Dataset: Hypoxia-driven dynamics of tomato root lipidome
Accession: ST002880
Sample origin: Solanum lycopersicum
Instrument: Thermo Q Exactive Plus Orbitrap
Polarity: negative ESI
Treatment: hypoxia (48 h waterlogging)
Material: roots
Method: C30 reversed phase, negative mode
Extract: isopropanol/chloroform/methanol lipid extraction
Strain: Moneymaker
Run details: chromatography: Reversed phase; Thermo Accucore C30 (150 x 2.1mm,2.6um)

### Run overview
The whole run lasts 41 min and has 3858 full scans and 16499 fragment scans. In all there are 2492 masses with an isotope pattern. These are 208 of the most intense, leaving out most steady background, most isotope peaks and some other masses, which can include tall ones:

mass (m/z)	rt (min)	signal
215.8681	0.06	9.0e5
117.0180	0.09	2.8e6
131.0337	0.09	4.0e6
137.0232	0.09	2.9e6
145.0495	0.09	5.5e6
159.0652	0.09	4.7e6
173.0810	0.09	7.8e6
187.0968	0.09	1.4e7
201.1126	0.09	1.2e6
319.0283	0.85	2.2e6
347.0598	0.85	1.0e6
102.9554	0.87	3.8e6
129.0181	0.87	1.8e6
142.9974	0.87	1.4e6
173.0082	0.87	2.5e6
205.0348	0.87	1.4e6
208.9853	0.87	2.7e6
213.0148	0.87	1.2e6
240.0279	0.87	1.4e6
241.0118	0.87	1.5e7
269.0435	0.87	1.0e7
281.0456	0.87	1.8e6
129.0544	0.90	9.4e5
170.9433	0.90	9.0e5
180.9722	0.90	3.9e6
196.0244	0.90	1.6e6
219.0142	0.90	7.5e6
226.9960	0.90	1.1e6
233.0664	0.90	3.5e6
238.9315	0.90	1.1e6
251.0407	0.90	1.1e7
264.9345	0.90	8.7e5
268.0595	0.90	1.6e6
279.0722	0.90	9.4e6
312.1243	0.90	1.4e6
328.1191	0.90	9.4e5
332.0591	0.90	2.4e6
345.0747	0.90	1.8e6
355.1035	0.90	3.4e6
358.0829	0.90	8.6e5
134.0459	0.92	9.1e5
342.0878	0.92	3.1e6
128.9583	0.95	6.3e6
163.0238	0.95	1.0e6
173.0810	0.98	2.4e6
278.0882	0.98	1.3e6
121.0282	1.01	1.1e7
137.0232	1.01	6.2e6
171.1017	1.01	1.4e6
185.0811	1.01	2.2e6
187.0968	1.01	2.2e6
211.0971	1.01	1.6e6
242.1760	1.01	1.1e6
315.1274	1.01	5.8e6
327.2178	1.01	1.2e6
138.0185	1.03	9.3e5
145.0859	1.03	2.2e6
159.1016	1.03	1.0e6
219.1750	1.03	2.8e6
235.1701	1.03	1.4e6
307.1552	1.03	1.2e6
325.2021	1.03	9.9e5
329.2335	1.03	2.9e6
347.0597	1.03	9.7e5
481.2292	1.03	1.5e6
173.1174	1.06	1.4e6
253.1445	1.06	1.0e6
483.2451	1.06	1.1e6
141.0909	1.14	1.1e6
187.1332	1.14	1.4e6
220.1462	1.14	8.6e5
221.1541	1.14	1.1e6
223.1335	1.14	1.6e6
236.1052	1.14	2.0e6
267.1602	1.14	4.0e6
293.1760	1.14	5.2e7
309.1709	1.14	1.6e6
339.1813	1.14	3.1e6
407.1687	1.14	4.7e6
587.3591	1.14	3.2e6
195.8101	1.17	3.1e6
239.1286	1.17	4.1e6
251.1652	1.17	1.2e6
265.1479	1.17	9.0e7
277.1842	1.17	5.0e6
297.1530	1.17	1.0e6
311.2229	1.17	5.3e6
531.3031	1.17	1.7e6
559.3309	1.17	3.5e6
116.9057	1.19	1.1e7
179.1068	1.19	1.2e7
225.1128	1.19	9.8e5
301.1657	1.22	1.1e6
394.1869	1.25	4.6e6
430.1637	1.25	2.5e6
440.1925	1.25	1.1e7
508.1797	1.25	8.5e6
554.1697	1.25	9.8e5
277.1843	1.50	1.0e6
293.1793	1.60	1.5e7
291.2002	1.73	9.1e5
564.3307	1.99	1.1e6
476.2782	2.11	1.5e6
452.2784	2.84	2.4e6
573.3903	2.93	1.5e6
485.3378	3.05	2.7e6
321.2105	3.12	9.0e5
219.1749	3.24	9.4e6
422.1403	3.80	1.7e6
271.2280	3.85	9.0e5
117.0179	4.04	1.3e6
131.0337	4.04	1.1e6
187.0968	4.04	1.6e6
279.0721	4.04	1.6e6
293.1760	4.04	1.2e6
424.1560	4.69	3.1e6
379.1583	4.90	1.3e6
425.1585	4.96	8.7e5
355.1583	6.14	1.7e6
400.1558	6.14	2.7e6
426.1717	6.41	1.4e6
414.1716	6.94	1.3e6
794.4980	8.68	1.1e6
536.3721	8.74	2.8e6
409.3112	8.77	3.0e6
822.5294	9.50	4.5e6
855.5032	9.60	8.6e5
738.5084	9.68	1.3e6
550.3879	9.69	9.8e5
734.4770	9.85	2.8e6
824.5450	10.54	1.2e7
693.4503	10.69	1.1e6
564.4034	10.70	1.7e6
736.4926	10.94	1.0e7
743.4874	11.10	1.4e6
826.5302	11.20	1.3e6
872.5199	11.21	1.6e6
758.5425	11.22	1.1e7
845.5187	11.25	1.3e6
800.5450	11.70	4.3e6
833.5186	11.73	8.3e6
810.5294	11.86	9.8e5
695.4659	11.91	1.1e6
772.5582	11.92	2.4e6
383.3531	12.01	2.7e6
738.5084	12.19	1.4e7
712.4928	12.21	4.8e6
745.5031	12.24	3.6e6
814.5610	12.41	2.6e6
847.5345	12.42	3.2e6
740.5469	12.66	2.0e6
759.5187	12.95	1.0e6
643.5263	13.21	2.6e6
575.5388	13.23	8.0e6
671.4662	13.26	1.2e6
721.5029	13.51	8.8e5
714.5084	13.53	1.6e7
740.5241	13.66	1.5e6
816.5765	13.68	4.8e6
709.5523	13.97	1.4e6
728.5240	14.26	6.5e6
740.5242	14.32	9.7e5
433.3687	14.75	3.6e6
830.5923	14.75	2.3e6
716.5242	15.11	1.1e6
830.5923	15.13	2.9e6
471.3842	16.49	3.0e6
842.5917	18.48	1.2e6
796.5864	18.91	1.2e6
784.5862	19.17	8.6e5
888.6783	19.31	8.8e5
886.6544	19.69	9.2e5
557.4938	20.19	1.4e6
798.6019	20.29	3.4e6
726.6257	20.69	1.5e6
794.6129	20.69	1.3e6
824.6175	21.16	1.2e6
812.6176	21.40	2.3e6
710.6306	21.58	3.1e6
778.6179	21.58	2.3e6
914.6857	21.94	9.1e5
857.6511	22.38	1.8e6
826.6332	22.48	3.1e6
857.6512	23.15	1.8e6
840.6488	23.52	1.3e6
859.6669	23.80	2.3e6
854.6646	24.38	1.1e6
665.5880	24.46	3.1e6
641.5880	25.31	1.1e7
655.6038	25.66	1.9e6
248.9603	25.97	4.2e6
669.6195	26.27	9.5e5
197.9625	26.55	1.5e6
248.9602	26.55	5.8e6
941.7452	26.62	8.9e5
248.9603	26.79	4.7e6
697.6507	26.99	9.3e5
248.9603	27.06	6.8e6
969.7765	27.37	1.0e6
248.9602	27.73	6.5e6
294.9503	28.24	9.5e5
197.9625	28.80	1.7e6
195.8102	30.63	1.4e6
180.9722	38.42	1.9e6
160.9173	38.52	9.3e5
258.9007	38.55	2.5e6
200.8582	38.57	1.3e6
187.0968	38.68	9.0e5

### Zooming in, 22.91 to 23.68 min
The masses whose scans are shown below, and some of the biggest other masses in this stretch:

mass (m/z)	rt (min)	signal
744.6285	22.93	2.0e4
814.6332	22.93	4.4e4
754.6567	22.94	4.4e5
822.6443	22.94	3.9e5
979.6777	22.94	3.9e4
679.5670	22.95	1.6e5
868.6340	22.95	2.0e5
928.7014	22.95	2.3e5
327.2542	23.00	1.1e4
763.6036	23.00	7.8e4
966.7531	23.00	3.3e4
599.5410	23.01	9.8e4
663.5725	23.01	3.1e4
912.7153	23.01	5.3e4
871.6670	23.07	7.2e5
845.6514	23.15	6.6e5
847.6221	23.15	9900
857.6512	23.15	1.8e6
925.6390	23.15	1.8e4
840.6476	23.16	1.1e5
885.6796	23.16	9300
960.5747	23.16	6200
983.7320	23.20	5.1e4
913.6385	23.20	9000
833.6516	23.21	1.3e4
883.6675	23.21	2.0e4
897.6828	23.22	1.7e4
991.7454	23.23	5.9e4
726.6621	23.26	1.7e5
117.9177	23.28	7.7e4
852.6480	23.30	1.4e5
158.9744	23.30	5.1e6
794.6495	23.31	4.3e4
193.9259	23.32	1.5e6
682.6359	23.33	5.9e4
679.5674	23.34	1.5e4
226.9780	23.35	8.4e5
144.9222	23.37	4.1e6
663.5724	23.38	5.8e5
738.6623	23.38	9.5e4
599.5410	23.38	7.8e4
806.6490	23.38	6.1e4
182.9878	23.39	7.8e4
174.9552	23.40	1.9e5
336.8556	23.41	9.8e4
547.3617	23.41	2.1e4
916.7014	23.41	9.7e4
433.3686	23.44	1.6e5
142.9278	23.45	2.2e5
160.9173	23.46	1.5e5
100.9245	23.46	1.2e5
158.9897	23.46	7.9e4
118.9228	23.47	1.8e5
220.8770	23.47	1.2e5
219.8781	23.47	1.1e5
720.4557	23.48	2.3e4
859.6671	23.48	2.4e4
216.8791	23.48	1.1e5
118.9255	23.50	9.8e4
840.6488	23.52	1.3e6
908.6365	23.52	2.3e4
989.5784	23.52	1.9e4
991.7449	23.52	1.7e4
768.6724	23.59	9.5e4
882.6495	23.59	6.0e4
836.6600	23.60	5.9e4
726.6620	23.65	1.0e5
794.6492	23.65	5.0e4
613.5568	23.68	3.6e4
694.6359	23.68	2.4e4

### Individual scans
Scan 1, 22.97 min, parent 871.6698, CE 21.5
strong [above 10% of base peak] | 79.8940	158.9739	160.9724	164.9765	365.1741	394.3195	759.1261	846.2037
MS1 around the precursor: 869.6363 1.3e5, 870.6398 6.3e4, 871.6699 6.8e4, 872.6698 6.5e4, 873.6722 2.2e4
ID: Best ion formula, uncertain: C53H91O9-. A better scan would help confirm this. Some main peaks are unassigned, so the spectrum may be mixed.

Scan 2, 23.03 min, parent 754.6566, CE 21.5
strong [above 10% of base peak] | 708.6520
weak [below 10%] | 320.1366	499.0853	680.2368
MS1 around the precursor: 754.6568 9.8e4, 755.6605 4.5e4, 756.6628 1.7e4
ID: Ion formula C45H88NO7-; adduct and structure open.
Assigned peaks:
  708.6520: C44H86NO5- loss of CH2O2

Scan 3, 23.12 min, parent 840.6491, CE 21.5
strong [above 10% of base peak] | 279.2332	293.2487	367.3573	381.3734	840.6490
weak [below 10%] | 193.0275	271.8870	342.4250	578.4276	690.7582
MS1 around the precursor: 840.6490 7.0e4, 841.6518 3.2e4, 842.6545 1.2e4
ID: Ion C48H91NO8P-, likely [M-H]- of C48H92NO8P; structure open.
Assigned peaks:
  840.6490: C48H91NO8P- precursor
  381.3734: C25H49O2-
  367.3573: C24H47O2-
  293.2487: C19H33O2-
  279.2332: C18H31O2-
  193.0275: C6H10O5P-

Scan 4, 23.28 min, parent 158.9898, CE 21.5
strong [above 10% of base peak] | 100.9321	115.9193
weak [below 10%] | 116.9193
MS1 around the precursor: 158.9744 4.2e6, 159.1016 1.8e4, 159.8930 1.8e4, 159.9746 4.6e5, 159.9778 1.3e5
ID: Reads as inorganic or metal-containing ion. The spectrum may be mixed.

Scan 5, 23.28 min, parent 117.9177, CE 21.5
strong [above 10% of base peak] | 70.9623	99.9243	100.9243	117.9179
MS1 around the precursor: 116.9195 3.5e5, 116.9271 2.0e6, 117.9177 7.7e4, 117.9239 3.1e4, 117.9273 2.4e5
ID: Reads as inorganic or metal-containing ion. A better scan would help confirm this. The spectrum may be mixed.

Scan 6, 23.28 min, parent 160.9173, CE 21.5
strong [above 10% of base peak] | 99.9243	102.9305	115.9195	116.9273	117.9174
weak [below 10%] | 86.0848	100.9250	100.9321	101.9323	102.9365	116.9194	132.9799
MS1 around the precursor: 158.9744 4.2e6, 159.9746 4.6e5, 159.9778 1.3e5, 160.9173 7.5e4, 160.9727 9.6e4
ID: Reads as inorganic or metal-containing ion. The spectrum may be mixed.

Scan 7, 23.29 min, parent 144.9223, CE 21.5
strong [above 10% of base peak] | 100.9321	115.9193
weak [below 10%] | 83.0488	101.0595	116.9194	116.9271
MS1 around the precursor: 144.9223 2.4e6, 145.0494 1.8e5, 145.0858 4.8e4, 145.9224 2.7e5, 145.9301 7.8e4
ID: Reads as inorganic or metal-containing ion.

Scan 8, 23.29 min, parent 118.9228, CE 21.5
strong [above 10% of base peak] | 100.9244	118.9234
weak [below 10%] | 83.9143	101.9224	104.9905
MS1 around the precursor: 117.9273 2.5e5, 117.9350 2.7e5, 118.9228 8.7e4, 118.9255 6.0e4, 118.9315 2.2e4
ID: Reads as inorganic or metal-containing ion. The spectrum may be mixed.

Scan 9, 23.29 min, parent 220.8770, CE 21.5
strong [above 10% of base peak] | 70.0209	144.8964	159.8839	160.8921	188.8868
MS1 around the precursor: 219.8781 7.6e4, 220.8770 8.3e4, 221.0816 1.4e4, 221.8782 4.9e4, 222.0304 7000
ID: Reads as inorganic or metal-containing ion.

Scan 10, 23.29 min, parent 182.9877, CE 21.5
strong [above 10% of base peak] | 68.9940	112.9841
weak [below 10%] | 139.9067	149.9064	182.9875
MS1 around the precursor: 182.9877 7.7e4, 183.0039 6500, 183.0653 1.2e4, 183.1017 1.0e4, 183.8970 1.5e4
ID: Reads as inorganic or metal-containing ion. A better scan would help confirm this.

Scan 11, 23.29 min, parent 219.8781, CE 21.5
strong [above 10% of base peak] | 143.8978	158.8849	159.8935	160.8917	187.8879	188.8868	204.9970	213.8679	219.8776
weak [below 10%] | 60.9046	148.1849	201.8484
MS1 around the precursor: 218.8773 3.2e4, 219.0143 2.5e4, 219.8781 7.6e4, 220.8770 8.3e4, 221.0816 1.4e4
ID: Reads as inorganic or metal-containing ion.

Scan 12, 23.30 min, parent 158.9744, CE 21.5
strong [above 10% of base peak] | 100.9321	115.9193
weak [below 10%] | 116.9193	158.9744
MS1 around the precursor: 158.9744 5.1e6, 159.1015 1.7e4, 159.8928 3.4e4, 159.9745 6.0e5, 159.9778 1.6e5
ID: Reads as inorganic or metal-containing ion.

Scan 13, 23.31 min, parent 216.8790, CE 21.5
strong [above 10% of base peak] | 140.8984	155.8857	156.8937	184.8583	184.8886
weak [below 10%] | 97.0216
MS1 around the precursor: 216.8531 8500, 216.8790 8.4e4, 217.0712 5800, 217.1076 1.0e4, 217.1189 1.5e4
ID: Reads as inorganic or metal-containing ion.

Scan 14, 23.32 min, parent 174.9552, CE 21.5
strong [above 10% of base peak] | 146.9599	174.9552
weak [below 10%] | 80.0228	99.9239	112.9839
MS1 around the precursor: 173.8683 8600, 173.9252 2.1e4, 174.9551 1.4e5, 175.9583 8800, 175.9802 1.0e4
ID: Best ion formula, uncertain: C4ClN2O4-.
Ranked candidates for C4HClN2O4 [M-H]-:
  1-chloro-1,3-diazinane-2,4,5,6-tetrone, O=C1NC(=O)N(Cl)C(=O)C1=O 13%
  O=C1NC(=O)C(=O)N(Cl)C1=O (in silico) 9%
  none of these 78%
Assigned peaks:
  174.9552: C4ClN2O4- precursor
  146.9599: C3ClN2O3- loss of CO

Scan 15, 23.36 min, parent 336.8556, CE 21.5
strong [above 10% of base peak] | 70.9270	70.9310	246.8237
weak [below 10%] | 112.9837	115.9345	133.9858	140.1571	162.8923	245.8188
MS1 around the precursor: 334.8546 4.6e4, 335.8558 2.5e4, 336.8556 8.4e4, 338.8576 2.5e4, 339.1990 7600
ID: Reads as inorganic or metal-containing ion. A better scan would help confirm this.

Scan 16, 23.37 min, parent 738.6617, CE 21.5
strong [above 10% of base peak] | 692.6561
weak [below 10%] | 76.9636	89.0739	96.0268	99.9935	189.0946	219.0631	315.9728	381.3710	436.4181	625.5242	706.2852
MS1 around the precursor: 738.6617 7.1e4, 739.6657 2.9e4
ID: Ion formula C45H88NO6-; adduct and structure open. A better scan would help confirm this.
Assigned peaks:
  692.6561: C44H86NO4- loss of CH2O2

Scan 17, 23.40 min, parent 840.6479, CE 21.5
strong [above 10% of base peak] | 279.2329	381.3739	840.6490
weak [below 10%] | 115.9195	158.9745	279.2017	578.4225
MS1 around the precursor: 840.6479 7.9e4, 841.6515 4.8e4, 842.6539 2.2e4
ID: Ion C48H91NO8P-, likely [M-H]- of C48H92NO8P; structure open.
Assigned peaks:
  840.6490: C48H91NO8P- precursor
  381.3739: C25H49O2-
  279.2329: C18H31O2-

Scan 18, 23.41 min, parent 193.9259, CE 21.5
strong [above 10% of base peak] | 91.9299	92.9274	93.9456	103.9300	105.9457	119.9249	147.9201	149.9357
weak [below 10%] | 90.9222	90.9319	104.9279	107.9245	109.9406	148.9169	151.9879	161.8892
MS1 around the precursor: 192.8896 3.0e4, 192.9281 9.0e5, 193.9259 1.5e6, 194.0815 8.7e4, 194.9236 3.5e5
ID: Reads as inorganic or metal-containing ion.

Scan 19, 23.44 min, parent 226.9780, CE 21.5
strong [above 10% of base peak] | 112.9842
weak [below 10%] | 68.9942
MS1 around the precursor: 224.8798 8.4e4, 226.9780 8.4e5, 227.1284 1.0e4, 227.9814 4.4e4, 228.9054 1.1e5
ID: Reads as inorganic or metal-containing ion. A better scan would help confirm this.

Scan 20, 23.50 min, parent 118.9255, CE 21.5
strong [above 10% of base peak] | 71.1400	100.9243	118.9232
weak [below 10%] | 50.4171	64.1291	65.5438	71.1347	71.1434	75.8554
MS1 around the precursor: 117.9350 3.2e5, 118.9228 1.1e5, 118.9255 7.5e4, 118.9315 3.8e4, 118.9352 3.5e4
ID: Reads as inorganic or metal-containing ion. A better scan would help confirm this. The spectrum may be mixed.

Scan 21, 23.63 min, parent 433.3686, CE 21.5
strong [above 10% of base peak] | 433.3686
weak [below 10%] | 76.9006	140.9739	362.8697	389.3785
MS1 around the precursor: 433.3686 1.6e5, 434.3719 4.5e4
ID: Ion formula C28H49O3-; adduct and structure open.
Assigned peaks:
  433.3686: C28H49O3- precursor
  389.3785: C27H49O- loss of CO2

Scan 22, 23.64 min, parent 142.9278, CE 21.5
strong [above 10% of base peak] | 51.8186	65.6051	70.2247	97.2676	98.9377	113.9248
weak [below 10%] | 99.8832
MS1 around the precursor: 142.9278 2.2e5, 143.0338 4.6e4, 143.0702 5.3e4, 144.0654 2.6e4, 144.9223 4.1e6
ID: Reads as inorganic or metal-containing ion. A better scan would help confirm this.

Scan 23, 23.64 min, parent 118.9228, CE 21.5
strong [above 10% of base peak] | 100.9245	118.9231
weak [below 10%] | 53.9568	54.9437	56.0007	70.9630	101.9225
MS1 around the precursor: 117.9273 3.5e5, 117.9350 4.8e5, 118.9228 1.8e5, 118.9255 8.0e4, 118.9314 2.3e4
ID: Reads as inorganic or metal-containing ion. The spectrum may be mixed.

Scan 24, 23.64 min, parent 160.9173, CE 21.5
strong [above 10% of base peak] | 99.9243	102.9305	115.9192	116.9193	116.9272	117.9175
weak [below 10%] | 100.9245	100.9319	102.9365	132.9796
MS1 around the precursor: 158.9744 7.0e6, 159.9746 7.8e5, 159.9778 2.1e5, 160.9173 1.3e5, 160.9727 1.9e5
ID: Reads as inorganic or metal-containing ion. The spectrum may be mixed.

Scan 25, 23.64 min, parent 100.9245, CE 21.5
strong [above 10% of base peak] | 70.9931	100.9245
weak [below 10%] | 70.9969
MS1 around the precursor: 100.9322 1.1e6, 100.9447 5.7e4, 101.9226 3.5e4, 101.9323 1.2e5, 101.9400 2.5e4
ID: Reads as inorganic or metal-containing ion. A better scan would help confirm this. The spectrum may be mixed.

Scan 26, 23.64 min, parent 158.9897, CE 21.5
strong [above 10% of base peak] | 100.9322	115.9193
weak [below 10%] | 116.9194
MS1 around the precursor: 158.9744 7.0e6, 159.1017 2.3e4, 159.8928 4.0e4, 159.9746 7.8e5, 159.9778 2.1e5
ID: Reads as inorganic or metal-containing ion. The spectrum may be mixed.

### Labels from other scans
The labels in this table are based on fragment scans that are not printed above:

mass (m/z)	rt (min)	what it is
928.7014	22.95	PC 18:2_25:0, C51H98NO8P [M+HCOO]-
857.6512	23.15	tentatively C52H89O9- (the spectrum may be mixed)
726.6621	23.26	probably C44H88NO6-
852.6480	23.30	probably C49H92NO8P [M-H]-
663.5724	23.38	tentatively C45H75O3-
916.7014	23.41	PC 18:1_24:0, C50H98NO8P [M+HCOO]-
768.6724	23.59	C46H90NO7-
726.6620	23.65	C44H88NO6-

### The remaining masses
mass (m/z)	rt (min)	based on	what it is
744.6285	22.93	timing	probably [M+Cl]- of the molecule that gives 754.6567 (C44H87NO5)
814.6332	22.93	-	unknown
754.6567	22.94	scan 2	C45H88NO7-, which with 744.6285 and 822.6443 fits [M+HCOO]- of C44H87NO5
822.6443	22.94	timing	probably [M+HCOO+HCOONa]- of the molecule that gives 754.6567 (C44H87NO5)
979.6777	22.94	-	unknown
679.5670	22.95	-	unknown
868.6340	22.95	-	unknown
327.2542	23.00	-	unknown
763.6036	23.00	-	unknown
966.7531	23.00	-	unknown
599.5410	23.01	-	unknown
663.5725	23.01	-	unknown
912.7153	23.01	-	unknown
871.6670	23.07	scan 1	tentatively C53H91O9- (the spectrum may be mixed)
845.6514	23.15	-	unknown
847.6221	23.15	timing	probably [M+Cl]- of the molecule that gives 857.6512 (tentatively C51H88O7)
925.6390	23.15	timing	probably [M+HCOO+HCOONa]- of the molecule that gives 857.6512 (tentatively C51H88O7)
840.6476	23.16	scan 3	probably C48H92NO8P [M-H]-
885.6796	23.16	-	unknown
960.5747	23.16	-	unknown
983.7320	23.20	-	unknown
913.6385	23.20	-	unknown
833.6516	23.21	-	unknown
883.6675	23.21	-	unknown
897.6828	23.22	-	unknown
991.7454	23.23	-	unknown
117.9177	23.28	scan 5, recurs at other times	probably an inorganic or metal-containing ion (perhaps background, or a peak's tail)
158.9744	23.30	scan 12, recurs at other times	probably an inorganic or metal-containing ion (perhaps background, or a peak's tail)
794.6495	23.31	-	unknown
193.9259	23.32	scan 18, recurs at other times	probably an inorganic or metal-containing ion (perhaps background, or a peak's tail)
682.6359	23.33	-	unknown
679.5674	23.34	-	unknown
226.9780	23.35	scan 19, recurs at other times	probably an inorganic or metal-containing ion (perhaps background, or a peak's tail)
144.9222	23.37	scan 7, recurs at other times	probably an inorganic or metal-containing ion (perhaps background, or a peak's tail)
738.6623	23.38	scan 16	probably C45H88NO6-
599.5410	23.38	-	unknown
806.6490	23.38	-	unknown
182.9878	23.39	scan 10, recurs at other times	probably an inorganic or metal-containing ion (perhaps background, or a peak's tail)
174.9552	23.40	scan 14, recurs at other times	tentatively C4ClN2O4- (perhaps background, or a peak's tail)
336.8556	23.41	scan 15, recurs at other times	probably an inorganic or metal-containing ion (perhaps background, or a peak's tail)
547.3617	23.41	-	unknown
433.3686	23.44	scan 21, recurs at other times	C28H49O3- (perhaps background, or a peak's tail)
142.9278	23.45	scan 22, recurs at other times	probably an inorganic or metal-containing ion (perhaps background, or a peak's tail)
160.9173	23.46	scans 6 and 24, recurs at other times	probably an inorganic or metal-containing ion (perhaps background, or a peak's tail)
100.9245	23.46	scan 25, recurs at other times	probably an inorganic or metal-containing ion (perhaps background, or a peak's tail)
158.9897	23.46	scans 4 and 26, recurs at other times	probably an inorganic or metal-containing ion (perhaps background, or a peak's tail)
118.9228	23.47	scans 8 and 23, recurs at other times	probably an inorganic or metal-containing ion (perhaps background, or a peak's tail)
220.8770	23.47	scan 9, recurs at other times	probably an inorganic or metal-containing ion (perhaps background, or a peak's tail)
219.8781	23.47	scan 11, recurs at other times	probably an inorganic or metal-containing ion (perhaps background, or a peak's tail)
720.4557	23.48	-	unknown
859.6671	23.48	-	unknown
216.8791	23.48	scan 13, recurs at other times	probably an inorganic or metal-containing ion (perhaps background, or a peak's tail)
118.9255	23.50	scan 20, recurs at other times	probably an inorganic or metal-containing ion (perhaps background, or a peak's tail)
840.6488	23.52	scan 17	probably C48H92NO8P [M-H]-
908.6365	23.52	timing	probably [M-H+HCOONa]- of the molecule that gives 840.6488 (C48H92NO8P)
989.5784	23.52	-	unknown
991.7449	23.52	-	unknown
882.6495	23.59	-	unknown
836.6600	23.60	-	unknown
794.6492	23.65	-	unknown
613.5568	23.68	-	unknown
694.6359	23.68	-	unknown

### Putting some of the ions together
- At 22.94 min, 3 masses probably come from one molecule, C44H87NO5: 754.6567 [M+HCOO]-, 744.6285 [M+Cl]- and 822.6443 [M+HCOO+HCOONa]-.
- At 23.15 min, 3 masses probably come from one molecule, C51H88O7: 857.6512 [M+HCOO]-, 847.6221 [M+Cl]- and 925.6390 [M+HCOO+HCOONa]-.
- At 23.52 min, 2 masses probably come from one molecule, C48H92NO8P: 840.6488 [M-H]- and 908.6365 [M-H+HCOONa]-.